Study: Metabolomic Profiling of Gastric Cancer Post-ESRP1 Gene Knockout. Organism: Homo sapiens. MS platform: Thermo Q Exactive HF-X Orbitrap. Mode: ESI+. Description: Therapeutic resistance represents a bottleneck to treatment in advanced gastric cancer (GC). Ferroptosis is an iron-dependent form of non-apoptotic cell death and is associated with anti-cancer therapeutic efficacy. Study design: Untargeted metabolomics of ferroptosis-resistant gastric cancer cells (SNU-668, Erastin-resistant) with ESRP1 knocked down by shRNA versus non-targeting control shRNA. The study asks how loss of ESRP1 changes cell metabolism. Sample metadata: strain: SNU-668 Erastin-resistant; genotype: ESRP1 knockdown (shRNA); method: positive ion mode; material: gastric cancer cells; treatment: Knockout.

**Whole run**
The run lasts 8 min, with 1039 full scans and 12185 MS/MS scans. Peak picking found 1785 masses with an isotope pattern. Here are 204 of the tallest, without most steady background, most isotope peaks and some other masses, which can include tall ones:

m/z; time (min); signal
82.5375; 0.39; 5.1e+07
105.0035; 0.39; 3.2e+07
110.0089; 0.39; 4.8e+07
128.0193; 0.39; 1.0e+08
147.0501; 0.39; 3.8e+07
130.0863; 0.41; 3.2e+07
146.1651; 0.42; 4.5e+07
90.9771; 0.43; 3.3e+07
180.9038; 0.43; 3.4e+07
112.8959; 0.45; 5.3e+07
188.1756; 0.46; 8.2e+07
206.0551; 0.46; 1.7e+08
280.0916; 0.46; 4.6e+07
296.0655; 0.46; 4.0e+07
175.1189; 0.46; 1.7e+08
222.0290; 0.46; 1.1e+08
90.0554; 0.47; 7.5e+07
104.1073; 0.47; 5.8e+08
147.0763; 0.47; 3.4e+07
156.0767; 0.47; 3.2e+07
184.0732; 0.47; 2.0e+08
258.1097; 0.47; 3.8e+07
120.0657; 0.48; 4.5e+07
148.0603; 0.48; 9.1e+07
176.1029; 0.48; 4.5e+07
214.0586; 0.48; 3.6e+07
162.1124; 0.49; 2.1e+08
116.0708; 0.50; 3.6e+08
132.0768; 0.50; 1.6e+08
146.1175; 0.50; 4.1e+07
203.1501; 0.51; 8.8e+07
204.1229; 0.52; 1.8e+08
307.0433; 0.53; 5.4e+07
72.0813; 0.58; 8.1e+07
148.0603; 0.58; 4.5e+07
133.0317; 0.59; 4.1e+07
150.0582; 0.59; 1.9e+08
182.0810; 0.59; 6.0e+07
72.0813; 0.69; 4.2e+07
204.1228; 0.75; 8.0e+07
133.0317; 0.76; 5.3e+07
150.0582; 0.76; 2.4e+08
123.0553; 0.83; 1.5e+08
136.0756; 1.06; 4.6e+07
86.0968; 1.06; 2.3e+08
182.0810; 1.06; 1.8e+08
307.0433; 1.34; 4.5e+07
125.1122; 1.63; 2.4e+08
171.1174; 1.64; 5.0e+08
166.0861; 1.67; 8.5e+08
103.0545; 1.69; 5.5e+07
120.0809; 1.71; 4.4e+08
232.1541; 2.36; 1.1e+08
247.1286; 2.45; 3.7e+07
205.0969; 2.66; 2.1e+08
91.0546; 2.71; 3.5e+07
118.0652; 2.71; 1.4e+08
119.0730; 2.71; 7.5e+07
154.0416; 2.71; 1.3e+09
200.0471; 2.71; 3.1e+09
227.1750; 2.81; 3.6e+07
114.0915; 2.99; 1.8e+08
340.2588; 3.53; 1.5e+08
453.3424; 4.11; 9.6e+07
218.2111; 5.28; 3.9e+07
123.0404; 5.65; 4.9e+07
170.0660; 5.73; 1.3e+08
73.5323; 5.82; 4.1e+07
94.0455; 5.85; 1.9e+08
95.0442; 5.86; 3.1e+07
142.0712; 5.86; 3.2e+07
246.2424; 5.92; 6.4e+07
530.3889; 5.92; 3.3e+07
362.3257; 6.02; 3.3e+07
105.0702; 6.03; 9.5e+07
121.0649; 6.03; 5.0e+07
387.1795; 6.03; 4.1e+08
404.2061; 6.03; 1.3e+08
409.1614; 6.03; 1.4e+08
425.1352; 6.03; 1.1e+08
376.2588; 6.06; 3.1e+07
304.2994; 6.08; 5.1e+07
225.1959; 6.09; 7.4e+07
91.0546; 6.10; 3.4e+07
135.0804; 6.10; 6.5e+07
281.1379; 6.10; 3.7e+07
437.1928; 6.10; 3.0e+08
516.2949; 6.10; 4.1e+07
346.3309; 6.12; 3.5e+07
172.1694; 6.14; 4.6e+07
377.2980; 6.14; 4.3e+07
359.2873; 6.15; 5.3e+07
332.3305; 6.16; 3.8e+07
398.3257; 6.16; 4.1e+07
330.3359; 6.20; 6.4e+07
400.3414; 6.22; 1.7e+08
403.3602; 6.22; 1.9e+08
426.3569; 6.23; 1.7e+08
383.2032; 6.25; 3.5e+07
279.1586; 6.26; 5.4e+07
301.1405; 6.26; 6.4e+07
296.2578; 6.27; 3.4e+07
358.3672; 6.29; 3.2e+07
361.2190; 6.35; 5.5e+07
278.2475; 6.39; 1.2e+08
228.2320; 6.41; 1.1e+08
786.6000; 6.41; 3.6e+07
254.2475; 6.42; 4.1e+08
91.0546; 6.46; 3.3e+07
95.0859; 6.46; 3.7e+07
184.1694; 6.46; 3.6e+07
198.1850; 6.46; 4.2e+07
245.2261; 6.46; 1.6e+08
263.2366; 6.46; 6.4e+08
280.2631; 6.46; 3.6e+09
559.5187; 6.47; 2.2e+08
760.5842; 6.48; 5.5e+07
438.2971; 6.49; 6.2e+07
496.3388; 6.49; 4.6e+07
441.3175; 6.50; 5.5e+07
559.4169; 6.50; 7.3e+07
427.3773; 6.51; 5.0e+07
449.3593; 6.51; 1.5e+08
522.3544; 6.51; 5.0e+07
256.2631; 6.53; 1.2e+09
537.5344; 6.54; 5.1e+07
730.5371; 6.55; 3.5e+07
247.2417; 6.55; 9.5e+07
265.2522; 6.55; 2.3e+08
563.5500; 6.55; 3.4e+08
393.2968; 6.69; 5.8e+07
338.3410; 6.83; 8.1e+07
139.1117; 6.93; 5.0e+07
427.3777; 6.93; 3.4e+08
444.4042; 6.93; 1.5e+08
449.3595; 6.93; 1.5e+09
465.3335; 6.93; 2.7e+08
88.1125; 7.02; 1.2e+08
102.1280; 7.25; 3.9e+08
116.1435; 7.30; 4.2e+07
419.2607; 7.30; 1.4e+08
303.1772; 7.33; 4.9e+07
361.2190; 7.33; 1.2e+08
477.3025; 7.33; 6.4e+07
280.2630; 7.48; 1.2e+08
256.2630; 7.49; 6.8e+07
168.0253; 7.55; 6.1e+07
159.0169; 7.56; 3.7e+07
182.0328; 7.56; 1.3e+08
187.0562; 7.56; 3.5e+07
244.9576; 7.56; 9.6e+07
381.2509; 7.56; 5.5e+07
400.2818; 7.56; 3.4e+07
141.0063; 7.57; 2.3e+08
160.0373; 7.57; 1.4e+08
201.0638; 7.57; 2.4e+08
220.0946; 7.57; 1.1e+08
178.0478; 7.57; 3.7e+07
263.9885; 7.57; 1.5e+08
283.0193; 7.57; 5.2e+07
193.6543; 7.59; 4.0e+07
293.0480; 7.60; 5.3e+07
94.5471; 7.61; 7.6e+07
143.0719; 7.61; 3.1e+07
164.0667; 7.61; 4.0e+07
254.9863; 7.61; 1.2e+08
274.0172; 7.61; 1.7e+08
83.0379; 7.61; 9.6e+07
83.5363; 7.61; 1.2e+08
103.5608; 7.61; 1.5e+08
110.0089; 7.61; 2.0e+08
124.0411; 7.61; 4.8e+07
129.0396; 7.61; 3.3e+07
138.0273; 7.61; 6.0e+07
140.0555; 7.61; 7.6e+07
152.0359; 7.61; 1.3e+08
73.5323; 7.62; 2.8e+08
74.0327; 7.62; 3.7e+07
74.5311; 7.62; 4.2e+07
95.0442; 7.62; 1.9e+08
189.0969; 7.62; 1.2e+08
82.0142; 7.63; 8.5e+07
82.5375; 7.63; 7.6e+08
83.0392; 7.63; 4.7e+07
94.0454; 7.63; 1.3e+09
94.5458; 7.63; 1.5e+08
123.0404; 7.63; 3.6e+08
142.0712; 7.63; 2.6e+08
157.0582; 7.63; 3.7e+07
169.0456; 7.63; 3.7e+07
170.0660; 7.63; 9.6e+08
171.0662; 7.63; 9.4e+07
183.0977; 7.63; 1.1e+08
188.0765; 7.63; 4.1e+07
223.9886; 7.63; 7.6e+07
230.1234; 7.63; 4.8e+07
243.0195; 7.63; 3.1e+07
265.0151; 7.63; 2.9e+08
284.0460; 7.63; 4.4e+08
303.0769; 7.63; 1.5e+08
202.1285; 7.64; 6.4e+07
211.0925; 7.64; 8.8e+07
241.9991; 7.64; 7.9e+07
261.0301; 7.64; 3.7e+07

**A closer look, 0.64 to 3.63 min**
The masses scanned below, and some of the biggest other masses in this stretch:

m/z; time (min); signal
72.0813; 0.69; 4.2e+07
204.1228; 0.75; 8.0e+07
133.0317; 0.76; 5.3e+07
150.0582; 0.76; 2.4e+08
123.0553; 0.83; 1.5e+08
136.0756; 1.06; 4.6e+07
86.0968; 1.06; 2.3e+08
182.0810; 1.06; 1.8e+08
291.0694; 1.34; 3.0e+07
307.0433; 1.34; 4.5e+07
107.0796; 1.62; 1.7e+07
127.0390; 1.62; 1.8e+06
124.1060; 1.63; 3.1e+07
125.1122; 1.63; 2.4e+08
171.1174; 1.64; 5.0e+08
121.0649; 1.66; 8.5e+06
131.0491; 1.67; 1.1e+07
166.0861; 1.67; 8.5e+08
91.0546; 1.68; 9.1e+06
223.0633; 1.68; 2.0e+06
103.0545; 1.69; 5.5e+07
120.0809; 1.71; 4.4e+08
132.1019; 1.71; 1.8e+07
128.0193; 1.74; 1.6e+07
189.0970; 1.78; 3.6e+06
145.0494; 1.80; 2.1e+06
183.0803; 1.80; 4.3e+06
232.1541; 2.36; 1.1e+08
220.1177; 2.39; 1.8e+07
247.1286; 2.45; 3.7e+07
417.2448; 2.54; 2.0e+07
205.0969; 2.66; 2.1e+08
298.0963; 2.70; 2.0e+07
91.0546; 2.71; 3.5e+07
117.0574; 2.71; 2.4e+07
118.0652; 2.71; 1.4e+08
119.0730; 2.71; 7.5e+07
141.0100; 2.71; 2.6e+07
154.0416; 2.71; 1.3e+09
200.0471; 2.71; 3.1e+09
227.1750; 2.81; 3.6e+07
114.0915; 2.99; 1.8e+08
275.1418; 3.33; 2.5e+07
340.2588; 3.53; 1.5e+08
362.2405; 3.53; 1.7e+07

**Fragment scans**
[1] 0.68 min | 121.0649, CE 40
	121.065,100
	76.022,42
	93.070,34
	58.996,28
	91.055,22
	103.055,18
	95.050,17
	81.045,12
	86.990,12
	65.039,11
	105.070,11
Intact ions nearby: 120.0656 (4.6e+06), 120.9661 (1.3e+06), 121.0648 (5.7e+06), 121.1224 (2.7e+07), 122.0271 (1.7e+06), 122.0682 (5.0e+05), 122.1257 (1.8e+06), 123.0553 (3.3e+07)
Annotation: Composition C8H9O+; not identified further. The spectrum may be mixed.

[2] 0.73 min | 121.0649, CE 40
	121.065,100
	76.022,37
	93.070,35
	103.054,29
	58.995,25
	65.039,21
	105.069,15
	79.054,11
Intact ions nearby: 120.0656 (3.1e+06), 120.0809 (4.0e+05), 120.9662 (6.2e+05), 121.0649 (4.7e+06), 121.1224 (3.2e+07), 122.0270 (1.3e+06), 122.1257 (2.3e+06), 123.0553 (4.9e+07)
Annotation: Composition C8H9O+; not identified further. The spectrum may be mixed.
Assigned peaks:
121.065 = C8H9O+ (precursor)
103.054 = C8H7+ (loss of H2O)
93.070 = C7H9+ (loss of CO)
79.054 = C6H7+ (loss of C2H2O)
65.039 = C5H5+ (loss of C3H4O)

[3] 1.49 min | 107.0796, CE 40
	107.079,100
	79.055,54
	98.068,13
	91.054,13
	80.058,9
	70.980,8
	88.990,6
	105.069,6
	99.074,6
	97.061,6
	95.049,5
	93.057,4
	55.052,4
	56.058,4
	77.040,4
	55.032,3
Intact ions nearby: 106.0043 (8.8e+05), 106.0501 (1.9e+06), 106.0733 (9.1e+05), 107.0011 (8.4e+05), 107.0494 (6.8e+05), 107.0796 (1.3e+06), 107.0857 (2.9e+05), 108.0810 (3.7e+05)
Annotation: No confident formula. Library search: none. The spectrum may be mixed.

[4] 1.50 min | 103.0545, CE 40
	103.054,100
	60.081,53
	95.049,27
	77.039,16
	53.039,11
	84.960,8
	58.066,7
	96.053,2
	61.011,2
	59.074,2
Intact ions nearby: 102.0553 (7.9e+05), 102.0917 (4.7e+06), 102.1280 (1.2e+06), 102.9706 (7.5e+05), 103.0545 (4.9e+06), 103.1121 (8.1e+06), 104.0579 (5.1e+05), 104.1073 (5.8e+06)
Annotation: Composition C8H7+; not identified further. A better scan would help confirm this. The spectrum may be mixed.

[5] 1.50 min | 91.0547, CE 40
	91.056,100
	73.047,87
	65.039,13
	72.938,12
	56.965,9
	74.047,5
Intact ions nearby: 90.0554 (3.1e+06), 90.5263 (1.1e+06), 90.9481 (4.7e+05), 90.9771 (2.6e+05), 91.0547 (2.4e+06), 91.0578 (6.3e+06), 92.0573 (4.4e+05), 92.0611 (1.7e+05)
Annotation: Likely siloxane background ion. The spectrum may be mixed.

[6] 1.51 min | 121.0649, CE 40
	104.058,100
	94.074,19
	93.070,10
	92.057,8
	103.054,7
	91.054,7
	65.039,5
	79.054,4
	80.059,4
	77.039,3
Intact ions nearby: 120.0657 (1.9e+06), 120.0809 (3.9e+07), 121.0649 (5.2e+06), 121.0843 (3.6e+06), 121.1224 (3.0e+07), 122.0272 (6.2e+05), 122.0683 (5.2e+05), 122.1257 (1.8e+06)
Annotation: Composition C8H9O+; not identified further. The spectrum may be mixed.

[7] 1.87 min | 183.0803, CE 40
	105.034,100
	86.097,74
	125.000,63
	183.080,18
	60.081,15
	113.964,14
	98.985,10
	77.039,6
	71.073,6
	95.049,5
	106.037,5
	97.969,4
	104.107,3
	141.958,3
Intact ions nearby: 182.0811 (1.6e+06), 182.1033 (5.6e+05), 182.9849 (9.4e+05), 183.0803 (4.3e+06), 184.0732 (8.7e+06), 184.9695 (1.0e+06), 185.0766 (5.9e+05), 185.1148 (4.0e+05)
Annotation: Mass differences fit C6H6 to 105.034. Small ions: 86.097 C5H12N+, 77.039 C6H5+, 60.081 C3H10N+. No confident formula. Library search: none.

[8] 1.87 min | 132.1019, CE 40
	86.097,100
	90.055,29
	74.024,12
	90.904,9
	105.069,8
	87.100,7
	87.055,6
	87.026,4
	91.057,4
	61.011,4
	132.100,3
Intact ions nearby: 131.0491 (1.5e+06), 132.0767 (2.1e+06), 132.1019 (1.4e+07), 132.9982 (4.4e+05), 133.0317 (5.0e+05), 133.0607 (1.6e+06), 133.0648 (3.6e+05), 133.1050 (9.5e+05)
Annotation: [M+H]+ of C6H13NO2; a weak lead is Leucine, CC(C)CC(N)C(=O)O or something close to it. Likely class: Carboxylic acids and derivatives.
Assigned peaks:
90.055 = C3H8NO2+ (loss of C3H6)
86.097 = C5H12N+ (loss of CH2O2)
74.024 = C2H4NO2+ (loss of C4H10)

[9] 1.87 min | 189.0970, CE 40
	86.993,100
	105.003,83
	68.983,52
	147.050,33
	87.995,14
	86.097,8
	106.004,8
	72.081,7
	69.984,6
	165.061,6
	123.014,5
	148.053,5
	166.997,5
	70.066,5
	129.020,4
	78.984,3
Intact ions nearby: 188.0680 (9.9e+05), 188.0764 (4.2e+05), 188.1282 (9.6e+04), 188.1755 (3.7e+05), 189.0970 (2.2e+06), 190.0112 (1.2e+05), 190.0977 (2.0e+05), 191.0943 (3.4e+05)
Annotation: Mass differences fit C3H6 to 147.050. No confident formula. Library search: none.

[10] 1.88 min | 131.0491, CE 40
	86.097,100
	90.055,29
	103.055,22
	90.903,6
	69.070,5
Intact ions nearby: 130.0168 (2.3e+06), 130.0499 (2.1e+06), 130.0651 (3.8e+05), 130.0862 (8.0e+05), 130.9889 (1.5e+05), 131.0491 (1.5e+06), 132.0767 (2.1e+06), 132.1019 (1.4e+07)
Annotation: Mass differences fit CO to 103.055. Small ions: 103.055 C8H7+. No confident formula. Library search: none.

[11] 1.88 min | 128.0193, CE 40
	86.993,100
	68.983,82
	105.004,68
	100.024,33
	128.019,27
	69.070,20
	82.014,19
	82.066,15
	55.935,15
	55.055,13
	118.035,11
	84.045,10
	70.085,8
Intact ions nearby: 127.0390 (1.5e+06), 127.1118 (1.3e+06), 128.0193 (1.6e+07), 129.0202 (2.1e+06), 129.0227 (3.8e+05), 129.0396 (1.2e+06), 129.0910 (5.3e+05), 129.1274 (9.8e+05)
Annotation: Reads as magnesium adduct ion (MgC3H6NO3+).

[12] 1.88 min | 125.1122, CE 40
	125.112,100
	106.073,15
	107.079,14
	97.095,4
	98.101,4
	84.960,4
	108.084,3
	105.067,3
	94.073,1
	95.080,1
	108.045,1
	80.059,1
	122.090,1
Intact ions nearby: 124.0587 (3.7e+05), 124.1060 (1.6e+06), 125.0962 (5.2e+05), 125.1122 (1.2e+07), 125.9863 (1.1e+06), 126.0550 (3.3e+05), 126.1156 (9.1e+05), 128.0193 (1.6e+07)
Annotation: Mass differences fit HCN to 98.101. No confident formula. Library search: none.

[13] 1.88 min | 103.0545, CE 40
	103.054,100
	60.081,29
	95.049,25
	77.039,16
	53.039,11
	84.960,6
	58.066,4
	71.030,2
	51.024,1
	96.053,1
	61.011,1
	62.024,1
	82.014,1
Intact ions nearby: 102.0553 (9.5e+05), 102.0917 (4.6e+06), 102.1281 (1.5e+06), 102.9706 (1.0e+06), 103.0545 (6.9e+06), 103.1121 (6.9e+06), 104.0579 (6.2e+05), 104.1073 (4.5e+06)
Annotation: Composition C8H7+; not identified further. This ion alone may not settle the call. The spectrum may be mixed.

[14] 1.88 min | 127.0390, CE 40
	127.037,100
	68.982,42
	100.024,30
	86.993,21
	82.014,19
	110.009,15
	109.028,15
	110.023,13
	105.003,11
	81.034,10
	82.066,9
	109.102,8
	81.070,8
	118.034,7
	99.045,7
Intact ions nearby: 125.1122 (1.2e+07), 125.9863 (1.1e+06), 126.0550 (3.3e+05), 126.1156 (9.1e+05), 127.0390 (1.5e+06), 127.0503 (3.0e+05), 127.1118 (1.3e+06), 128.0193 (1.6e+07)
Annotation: Reads as magnesium adduct ion (MgC8H7+). The spectrum may be mixed.

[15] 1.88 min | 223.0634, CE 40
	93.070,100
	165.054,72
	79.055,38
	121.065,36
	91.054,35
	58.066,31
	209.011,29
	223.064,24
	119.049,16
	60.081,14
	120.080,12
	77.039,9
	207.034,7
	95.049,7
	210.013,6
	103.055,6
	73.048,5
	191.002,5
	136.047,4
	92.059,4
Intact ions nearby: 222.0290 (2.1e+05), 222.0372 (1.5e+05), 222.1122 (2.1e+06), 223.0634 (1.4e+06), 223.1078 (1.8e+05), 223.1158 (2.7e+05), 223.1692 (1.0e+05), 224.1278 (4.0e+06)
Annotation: Small ions: 121.065 C8H9O+, 120.080 C8H10N+, 95.049 C6H7O+, 93.070 C7H9+, 91.054 C7H7+, 79.055 C6H7+. No confident formula. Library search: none.

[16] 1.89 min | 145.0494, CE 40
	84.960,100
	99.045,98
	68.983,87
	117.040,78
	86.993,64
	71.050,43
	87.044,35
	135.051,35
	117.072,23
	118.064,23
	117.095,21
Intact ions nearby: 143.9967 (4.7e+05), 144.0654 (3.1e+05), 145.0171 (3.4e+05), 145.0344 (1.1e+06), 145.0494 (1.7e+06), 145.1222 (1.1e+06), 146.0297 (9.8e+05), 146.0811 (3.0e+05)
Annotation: Composition C6H9O4+; not identified further. Much of the strong signal is not assigned to this ion. The spectrum may be mixed.

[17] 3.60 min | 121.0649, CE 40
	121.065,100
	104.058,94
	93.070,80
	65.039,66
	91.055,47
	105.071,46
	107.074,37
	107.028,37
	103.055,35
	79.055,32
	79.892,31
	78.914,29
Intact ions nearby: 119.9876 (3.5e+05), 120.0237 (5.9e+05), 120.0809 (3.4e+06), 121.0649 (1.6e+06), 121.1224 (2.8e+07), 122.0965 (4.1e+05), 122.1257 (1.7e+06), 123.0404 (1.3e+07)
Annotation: Composition C8H9O+; not identified further. The spectrum may be mixed.

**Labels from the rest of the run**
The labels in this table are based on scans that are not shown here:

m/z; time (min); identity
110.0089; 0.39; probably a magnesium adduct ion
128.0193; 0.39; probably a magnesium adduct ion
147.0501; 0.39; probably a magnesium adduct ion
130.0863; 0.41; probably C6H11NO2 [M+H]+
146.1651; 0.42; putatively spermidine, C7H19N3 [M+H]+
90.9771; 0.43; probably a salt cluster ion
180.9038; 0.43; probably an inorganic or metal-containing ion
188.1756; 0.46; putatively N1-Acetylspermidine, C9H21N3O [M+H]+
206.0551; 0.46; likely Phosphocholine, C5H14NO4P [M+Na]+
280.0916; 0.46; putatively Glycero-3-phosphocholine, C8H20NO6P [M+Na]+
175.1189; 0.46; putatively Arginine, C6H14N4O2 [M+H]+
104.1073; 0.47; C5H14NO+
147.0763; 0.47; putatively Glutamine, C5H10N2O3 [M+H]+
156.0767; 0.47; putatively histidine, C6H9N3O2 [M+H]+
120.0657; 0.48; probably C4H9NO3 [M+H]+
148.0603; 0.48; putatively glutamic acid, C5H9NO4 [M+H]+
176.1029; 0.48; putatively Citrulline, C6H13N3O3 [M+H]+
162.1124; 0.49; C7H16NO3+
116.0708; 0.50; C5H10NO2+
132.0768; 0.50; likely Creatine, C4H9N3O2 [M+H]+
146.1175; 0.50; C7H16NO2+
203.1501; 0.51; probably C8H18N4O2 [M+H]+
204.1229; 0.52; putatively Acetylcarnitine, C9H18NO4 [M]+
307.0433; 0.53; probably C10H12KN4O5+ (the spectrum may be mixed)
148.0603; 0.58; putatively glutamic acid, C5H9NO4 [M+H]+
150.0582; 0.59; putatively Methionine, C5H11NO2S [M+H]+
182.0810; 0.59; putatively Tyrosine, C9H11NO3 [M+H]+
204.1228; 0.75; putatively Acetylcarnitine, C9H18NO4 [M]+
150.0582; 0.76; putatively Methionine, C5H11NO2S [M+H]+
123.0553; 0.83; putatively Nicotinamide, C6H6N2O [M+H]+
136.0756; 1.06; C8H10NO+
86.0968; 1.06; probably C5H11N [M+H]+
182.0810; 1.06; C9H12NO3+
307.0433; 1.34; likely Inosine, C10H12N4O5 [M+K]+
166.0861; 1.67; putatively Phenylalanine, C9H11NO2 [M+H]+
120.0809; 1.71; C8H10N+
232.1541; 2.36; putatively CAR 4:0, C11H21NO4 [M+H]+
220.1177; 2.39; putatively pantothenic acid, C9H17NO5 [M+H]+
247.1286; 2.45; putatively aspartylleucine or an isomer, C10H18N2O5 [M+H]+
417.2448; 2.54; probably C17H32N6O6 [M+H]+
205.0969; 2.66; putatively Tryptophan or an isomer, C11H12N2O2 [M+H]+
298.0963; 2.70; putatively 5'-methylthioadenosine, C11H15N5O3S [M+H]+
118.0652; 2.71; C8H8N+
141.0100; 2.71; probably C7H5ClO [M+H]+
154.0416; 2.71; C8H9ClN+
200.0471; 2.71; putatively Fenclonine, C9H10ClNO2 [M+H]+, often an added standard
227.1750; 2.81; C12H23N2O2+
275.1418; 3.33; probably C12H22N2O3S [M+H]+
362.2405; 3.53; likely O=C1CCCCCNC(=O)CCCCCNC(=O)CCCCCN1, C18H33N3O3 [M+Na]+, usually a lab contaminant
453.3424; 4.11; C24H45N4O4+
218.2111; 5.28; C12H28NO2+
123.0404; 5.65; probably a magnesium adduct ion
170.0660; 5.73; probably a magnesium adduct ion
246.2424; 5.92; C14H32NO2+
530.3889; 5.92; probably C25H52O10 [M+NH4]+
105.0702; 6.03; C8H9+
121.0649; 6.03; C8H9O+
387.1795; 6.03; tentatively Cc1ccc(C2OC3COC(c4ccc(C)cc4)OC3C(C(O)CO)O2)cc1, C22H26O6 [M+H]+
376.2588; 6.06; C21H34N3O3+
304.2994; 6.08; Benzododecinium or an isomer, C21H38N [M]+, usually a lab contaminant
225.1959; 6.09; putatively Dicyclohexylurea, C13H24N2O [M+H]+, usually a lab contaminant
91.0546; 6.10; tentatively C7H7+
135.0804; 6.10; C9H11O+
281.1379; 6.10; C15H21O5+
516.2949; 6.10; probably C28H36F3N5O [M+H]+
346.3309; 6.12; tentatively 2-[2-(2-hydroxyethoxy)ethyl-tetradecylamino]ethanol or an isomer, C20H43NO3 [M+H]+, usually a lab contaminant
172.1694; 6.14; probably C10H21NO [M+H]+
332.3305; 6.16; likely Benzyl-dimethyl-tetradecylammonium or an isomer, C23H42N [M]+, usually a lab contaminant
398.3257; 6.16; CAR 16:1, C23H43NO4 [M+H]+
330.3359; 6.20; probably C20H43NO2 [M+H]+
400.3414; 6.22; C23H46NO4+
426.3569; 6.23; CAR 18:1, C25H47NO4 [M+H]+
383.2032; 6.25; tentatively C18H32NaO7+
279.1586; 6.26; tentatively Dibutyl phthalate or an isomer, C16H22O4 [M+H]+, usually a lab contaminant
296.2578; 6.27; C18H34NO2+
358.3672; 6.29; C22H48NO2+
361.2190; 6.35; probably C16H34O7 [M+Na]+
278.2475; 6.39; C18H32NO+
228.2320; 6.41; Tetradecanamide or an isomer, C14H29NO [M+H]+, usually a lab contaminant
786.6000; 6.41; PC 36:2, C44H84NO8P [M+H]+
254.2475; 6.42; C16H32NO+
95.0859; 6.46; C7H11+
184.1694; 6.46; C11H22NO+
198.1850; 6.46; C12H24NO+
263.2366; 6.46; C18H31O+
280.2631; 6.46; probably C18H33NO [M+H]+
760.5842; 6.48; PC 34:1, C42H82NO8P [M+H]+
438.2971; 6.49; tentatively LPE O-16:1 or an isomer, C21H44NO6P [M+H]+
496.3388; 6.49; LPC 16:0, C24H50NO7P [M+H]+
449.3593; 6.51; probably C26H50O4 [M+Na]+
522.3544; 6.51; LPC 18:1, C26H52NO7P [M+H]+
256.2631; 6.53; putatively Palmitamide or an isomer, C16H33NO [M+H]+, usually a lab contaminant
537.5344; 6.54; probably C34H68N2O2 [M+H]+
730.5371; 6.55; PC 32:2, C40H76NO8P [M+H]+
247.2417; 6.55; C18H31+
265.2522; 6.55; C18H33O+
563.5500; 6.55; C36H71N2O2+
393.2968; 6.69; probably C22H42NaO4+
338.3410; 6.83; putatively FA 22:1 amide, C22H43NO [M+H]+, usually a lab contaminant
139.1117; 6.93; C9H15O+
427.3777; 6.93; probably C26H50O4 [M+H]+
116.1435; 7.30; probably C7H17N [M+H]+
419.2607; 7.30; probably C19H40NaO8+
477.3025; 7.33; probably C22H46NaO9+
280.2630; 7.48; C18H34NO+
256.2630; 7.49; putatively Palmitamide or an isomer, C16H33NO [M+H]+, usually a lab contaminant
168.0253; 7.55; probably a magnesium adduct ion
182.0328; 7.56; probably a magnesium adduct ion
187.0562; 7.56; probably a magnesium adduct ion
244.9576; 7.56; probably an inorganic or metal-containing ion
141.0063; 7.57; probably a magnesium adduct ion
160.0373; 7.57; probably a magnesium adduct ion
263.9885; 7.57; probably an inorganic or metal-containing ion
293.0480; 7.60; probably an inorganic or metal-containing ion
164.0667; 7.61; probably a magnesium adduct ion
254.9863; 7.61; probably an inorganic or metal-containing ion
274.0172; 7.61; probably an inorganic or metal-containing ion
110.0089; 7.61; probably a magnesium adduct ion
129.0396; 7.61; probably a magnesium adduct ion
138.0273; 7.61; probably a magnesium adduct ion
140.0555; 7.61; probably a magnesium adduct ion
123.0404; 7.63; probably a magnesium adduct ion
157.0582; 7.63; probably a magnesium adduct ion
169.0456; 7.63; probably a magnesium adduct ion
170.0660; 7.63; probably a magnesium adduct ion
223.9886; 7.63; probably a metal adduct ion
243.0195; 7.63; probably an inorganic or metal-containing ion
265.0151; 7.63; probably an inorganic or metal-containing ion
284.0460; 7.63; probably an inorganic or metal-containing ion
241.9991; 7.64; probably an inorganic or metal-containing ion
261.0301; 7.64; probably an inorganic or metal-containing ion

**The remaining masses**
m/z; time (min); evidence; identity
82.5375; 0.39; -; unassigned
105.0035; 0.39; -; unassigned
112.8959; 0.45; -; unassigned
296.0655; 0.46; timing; probably [M+K]+ of the molecule that gives 280.0916 (putatively Glycero-3-phosphocholine)
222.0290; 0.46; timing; probably [M+K]+ of the molecule that gives 206.0551 (likely Phosphocholine)
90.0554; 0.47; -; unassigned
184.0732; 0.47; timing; probably [M+H]+ of the molecule that gives 206.0551 (likely Phosphocholine)
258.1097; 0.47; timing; probably [M+H]+ of the molecule that gives 280.0916 (putatively Glycero-3-phosphocholine)
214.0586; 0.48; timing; probably [M+K]+ of the molecule that gives 176.1029 (putatively Citrulline)
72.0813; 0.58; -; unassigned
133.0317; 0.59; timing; probably [M+H-NH3]+ of the molecule that gives 150.0582 (putatively Methionine)
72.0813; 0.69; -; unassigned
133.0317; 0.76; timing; probably [M+H-NH3]+ of the molecule that gives 150.0582 (putatively Methionine)
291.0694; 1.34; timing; probably [M+Na]+ of the molecule that gives 307.0433 (likely Inosine)
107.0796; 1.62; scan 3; unassigned
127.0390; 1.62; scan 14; probably a magnesium adduct ion
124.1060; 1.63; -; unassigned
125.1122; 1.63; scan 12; unassigned
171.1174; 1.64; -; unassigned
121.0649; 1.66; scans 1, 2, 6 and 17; probably C8H9O+ (the spectrum may be mixed)
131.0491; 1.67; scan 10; unassigned
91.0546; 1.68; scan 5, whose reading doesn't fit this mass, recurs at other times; unassigned (perhaps background, or a peak's tail)
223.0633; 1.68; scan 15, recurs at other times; unassigned (perhaps background, or a peak's tail)
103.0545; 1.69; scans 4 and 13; probably C8H7+ (the spectrum may be mixed)
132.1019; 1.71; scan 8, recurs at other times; tentatively Leucine or an isomer, C6H13NO2 [M+H]+ (perhaps background, or a peak's tail)
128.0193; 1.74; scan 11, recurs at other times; probably a magnesium adduct ion (perhaps background, or a peak's tail)
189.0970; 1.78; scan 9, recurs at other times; unassigned (perhaps background, or a peak's tail)
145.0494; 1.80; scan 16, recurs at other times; probably C6H9O4+ (the spectrum may be mixed) (perhaps background, or a peak's tail)
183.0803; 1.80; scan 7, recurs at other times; unassigned (perhaps background, or a peak's tail)
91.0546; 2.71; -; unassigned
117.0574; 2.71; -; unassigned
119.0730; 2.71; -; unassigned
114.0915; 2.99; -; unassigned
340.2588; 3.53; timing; probably [M+H]+ of the molecule that gives 362.2405 (likely O=C1CCCCCNC(=O)CCCCCNC(=O)CCCCCN1), usually a lab contaminant
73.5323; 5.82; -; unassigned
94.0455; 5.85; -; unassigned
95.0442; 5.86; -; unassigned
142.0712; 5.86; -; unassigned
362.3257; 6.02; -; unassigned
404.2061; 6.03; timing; probably [M+NH4]+ of the molecule that gives 387.1795 (C22H26O6)
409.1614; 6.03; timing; probably [M+Na]+ of the molecule that gives 387.1795 (C22H26O6)
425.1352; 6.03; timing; probably [M+K]+ of the molecule that gives 387.1795 (C22H26O6)
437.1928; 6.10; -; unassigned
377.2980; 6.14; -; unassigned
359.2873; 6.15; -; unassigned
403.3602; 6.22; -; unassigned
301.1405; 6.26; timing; probably [M+Na]+ of the molecule that gives 279.1586 (tentatively Dibutyl phthalate or an isomer), usually a lab contaminant
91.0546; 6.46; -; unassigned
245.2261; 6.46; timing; probably [M+H-H2O]+ of the molecule that gives 263.2366 (C18H30O)
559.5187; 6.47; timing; probably [2M+H]+ of the molecule that gives 280.2631 (C18H33NO)
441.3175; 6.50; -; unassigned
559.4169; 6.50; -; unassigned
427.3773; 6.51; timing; probably [M+H]+ of the molecule that gives 449.3593 (C26H50O4)
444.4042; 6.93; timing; probably [M+NH4]+ of the molecule that gives 427.3777 (C26H50O4)
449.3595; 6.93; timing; probably [M+Na]+ of the molecule that gives 427.3777 (C26H50O4)
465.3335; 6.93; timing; probably [M+K]+ of the molecule that gives 427.3777 (C26H50O4)
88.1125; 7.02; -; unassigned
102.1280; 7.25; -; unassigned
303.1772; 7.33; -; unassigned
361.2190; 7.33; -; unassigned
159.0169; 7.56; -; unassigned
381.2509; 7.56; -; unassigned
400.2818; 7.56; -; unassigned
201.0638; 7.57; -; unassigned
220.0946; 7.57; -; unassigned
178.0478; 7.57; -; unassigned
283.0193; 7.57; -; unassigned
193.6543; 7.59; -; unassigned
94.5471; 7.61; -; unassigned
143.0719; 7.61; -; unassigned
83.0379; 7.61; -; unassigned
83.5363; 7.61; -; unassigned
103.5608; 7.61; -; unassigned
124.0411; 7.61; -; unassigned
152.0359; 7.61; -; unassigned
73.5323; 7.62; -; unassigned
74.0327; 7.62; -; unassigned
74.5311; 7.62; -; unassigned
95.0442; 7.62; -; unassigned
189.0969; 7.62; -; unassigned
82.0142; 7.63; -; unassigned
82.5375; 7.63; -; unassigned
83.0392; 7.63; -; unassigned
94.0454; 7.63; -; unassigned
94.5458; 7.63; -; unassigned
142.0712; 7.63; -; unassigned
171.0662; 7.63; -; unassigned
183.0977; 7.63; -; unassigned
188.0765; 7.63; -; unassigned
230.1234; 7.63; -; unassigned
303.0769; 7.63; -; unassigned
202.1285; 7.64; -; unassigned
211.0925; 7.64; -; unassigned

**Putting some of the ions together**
- At 0.46 min, 3 masses probably come from one molecule, likely Phosphocholine (C5H14NO4P): 206.0551 [M+Na]+, 184.0732 [M+H]+ and 222.0290 [M+K]+.
- At 0.46 min, 3 masses probably come from one molecule, putatively Glycero-3-phosphocholine (C8H20NO6P): 280.0916 [M+Na]+, 258.1097 [M+H]+ and 296.0655 [M+K]+.
- At 0.48 min, 2 masses probably come from one molecule, putatively Citrulline (C6H13N3O3): 176.1029 [M+H]+ and 214.0586 [M+K]+.
- At 0.59 min, 2 masses probably come from one molecule, putatively Methionine (C5H11NO2S): 150.0582 [M+H]+ and 133.0317 [M+H-NH3]+.
- At 0.76 min, 2 masses probably come from one molecule, putatively Methionine (C5H11NO2S): 150.0582 [M+H]+ and 133.0317 [M+H-NH3]+.
- At 1.34 min, 2 masses probably come from one molecule, likely Inosine (C10H12N4O5): 307.0433 [M+K]+ and 291.0694 [M+Na]+.
- At 3.53 min, 2 masses probably come from one molecule, likely O=C1CCCCCNC(=O)CCCCCNC(=O)CCCCCN1 (C18H33N3O3), usually a lab contaminant: 362.2405 [M+Na]+ and 340.2588 [M+H]+.
- At 6.03 min, 4 masses probably come from one molecule, tentatively Cc1ccc(C2OC3COC(c4ccc(C)cc4)OC3C(C(O)CO)O2)cc1 (C22H26O6): 387.1795 [M+H]+, 409.1614 [M+Na]+, 404.2061 [M+NH4]+ and 425.1352 [M+K]+.
- At 6.26 min, 2 masses probably come from one molecule, tentatively Dibutyl phthalate or an isomer (C16H22O4), usually a lab contaminant: 279.1586 [M+H]+ and 301.1405 [M+Na]+.
- At 6.46 min, 2 masses probably come from one molecule, C18H33NO: 280.2631 [M+H]+ and 559.5187 [2M+H]+.
- At 6.46 min, 2 masses probably come from one molecule, C18H30O: 263.2366 [M+H]+ and 245.2261 [M+H-H2O]+.
- At 6.51 min, 2 masses probably come from one molecule, C26H50O4: 449.3593 [M+Na]+ and 427.3773 [M+H]+.
- At 6.93 min, 4 masses probably come from one molecule, C26H50O4: 427.3777 [M+H]+, 449.3595 [M+Na]+, 444.4042 [M+NH4]+ and 465.3335 [M+K]+.